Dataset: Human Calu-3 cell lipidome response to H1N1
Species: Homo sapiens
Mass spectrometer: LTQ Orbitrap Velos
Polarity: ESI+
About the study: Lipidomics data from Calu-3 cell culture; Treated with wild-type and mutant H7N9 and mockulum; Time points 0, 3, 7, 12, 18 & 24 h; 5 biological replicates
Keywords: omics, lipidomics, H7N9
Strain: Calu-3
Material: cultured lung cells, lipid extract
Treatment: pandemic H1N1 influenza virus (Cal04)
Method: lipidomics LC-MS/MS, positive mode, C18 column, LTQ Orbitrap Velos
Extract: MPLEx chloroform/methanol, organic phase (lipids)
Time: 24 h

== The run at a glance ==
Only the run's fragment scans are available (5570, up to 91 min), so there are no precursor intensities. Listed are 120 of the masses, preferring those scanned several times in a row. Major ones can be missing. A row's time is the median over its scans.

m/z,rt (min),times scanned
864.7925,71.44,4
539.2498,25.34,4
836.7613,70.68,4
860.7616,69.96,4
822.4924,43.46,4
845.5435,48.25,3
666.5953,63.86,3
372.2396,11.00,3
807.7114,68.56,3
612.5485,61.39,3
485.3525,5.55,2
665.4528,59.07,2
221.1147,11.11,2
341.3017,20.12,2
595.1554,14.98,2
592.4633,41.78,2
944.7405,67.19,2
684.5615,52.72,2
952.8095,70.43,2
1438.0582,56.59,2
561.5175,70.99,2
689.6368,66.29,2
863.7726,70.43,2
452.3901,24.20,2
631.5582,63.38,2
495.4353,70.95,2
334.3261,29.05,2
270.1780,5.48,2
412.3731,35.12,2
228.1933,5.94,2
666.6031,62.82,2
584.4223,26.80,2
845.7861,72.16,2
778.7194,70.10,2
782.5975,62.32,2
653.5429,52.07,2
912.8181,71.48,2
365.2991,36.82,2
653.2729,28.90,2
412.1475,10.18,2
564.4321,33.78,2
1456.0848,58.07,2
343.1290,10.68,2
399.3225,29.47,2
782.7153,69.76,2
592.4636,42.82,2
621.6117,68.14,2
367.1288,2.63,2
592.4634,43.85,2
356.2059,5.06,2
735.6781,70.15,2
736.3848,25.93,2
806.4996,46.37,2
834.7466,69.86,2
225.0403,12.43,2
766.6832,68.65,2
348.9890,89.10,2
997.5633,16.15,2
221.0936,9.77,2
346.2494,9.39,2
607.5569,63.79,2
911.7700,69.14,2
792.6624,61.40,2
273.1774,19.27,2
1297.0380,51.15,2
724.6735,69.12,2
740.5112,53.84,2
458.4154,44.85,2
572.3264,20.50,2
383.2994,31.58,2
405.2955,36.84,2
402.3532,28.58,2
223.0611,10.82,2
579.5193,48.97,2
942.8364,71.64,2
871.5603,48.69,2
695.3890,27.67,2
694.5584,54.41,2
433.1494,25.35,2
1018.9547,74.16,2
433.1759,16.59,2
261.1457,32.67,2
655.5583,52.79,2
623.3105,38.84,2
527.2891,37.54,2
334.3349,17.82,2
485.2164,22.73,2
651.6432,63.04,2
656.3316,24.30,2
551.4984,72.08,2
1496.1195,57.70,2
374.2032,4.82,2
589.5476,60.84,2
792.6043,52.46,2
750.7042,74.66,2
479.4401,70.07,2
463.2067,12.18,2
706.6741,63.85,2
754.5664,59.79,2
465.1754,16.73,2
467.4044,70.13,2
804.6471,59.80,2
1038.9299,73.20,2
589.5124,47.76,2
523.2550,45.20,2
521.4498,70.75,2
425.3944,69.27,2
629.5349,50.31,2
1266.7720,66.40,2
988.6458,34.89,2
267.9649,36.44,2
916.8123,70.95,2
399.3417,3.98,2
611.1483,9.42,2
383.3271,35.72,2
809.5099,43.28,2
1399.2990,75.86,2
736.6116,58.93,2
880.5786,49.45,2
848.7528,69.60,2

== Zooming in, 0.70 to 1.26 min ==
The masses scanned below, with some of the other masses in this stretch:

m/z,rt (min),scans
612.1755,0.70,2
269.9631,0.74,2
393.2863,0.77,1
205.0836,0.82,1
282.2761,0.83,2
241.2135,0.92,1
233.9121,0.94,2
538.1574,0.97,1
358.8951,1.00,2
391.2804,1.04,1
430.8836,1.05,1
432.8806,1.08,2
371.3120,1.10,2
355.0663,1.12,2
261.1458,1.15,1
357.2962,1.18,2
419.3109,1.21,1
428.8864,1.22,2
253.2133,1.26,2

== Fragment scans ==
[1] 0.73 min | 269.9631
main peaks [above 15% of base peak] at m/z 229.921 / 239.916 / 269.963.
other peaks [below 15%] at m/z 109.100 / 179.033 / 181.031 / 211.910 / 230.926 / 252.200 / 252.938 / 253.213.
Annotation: Reads as inorganic or metal-containing ion.

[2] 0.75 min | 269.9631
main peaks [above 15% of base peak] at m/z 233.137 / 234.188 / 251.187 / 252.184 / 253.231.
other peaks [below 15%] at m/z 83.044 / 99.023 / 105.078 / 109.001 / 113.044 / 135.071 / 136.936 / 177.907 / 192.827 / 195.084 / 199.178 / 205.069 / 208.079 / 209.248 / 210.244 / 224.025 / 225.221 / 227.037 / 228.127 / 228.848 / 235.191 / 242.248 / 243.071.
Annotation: Reads as inorganic or metal-containing ion. This scan alone may not settle the call.

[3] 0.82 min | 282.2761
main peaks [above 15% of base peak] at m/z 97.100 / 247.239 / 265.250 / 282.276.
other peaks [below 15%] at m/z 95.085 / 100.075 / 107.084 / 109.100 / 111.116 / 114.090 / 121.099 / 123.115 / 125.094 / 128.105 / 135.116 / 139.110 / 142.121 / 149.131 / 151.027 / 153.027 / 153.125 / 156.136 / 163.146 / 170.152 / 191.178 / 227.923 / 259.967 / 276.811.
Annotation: Likely formula C18H35NO ([M+H]+, ion C18H36NO+). Likely class: Fatty Acyls.
Assigned peaks: 282.276: precursor | 265.250: C18H33O+ | 247.239: C18H31+ | 170.152: C10H20NO+ | 156.136: C9H18NO+ | 153.125: C10H17O+ | 149.131: C11H17+ | 142.121: C8H16NO+ | 139.110: C9H15O+ | 135.116: C10H15+ | 128.105: C7H14NO+ | 125.094: C8H13O+ | 123.115: C9H15+ | 121.099: C9H13+ | 114.090: C6H12NO+ | 111.116: C8H15+ | 109.100: C8H13+ | 107.084: C8H11+ | 100.075: C5H10NO+ | 97.100: C7H13+ | 95.085: C7H11+

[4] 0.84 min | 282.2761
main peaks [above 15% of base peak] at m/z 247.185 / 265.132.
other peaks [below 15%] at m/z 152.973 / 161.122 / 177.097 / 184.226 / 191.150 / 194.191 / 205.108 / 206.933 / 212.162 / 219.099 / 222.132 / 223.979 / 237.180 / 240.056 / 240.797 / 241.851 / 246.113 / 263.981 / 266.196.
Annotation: Composition C18H36NO+; not identified further. This scan alone may not settle the call. Much of the strong signal is not assigned to this ion.

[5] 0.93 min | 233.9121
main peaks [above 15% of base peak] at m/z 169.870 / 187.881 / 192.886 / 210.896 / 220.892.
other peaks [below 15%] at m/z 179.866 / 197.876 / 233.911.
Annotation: Reads as inorganic or metal-containing ion.

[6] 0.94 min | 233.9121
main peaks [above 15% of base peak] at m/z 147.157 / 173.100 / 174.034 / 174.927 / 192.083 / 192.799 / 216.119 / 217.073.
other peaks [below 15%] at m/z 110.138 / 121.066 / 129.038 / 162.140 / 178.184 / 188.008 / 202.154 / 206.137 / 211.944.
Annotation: Reads as inorganic or metal-containing ion. This scan alone may not settle the call.

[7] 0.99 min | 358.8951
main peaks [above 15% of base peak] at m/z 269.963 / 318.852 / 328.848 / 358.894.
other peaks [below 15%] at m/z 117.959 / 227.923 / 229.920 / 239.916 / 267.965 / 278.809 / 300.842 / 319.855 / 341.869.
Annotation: Reads as inorganic or metal-containing ion.

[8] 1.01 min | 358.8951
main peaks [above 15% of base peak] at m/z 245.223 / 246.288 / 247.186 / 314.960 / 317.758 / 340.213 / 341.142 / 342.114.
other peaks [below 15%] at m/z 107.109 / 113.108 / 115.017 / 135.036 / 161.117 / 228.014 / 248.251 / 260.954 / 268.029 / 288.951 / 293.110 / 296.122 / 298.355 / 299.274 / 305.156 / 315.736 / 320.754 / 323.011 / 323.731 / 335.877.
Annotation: Reads as inorganic or metal-containing ion. This scan alone may not settle the call.

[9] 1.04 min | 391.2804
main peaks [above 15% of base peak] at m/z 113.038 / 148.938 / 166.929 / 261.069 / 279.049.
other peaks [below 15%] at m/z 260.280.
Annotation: Tentative composition C24H39O4+. This scan alone may not settle the call. Much of the strong signal is not assigned to this ion.

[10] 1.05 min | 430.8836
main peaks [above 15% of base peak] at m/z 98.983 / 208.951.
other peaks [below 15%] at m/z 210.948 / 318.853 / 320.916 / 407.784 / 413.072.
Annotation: Reads as inorganic or metal-containing ion.

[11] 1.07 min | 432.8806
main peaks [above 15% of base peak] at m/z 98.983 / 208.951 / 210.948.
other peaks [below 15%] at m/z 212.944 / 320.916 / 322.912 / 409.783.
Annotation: Reads as inorganic or metal-containing ion.

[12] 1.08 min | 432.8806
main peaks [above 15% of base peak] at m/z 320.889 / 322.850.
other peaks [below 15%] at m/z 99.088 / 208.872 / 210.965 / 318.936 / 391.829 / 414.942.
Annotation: Reads as inorganic or metal-containing ion. This scan alone may not settle the call.

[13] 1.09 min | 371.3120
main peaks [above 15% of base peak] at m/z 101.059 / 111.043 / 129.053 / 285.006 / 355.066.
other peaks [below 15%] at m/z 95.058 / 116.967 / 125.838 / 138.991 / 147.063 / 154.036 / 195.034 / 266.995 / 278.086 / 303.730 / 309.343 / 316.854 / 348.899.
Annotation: [M+H]+ of C22H42O4, probably Di(2-ethylhexyl) adipate, CCCCC(CC)COC(=O)CCCCC(=O)OCC(CC)CCCC. Likely class: Fatty Acyls. This scan alone may not settle the call.
Ranked candidates for C22H42O4 [M+H]+: Di(2-ethylhexyl) adipate, CCCCC(CC)COC(=O)CCCCC(=O)OCC(CC)CCCC (75%) | Dioctyl adipate, CCCCCCCCOC(=O)CCCCC(=O)OCCCCCCCC (5%) | other (20%)
Assigned peaks: 147.063: C6H11O4+ | 129.053: C6H9O3+ | 111.043: C6H7O2+ | 101.059: C5H9O2+

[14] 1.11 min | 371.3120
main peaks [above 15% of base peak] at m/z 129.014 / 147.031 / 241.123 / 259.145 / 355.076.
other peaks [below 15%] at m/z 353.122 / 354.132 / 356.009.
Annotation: Composition C22H43O4+; not identified further. This scan alone may not settle the call. Much of the strong signal is not assigned to this ion.

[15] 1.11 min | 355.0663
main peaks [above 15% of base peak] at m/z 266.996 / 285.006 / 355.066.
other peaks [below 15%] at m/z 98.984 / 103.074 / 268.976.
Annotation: Reads as siloxane background ion.

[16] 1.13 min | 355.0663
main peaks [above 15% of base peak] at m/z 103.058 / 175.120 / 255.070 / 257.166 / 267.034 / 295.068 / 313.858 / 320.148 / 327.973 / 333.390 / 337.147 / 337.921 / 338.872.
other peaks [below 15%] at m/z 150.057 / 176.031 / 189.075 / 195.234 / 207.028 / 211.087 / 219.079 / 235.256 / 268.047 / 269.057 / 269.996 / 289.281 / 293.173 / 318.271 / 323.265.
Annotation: Reads as siloxane background ion. This scan alone may not settle the call.

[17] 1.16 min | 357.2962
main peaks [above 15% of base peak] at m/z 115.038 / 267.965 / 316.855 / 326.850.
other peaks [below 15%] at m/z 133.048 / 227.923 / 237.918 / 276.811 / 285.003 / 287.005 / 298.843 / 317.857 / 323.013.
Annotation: Tentative composition C21H41O4+. Much of the strong signal is not assigned to this ion.

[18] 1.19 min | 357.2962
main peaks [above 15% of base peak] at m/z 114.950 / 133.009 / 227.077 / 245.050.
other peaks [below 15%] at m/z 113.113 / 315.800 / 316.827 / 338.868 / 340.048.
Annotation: Tentative composition C21H41O4+. This scan alone may not settle the call. Much of the strong signal is not assigned to this ion.

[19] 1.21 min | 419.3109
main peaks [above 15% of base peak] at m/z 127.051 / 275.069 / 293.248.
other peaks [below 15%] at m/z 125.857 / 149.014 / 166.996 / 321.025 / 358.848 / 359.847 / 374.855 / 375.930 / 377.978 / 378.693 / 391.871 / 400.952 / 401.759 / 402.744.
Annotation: Tentative composition C26H43O4+. This scan alone may not settle the call. Much of the strong signal is not assigned to this ion.

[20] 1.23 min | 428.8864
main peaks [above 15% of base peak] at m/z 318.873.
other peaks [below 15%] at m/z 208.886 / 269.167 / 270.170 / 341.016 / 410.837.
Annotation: [M+H]+ of C9H15Cl6O4P, probably Tris(1,3-dichloro-2-propyl) phosphate, O=P(OC(CCl)CCl)(OC(CCl)CCl)OC(CCl)CCl. Likely class: Organic phosphoric acids and derivatives. This scan alone may not settle the call.
Ranked candidates for C9H15Cl6O4P [M+H]+: Tris(1,3-dichloro-2-propyl) phosphate, O=P(OC(CCl)CCl)(OC(CCl)CCl)OC(CCl)CCl (73%) | other (27%)

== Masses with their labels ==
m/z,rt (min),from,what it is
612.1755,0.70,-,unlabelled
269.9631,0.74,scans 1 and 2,probably an inorganic or metal-containing ion
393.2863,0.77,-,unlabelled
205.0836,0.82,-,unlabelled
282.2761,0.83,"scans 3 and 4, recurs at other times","probably C18H35NO [M+H]+ (perhaps background, or a peak's tail)"
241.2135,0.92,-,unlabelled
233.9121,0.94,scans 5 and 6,probably an inorganic or metal-containing ion
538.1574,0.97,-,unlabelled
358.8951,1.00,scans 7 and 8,probably an inorganic or metal-containing ion
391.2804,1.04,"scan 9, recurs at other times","tentatively C24H39O4+ (the spectrum may be mixed) (perhaps background, or a peak's tail)"
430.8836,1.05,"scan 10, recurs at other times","probably an inorganic or metal-containing ion (perhaps background, or a peak's tail)"
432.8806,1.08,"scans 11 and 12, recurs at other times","probably an inorganic or metal-containing ion (perhaps background, or a peak's tail)"
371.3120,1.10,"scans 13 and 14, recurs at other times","likely Di(2-ethylhexyl) adipate, C22H42O4 [M+H]+, usually a lab contaminant (perhaps background, or a peak's tail)"
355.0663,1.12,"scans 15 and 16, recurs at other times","probably a siloxane background ion (perhaps background, or a peak's tail)"
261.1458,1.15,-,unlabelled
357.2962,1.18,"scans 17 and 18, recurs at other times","tentatively C21H41O4+ (the spectrum may be mixed) (perhaps background, or a peak's tail)"
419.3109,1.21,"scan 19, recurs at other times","tentatively C26H43O4+ (the spectrum may be mixed) (perhaps background, or a peak's tail)"
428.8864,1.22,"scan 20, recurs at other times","likely Tris(1,3-dichloro-2-propyl) phosphate, C9H15Cl6O4P [M+H]+, usually a lab contaminant (perhaps background, or a peak's tail)"
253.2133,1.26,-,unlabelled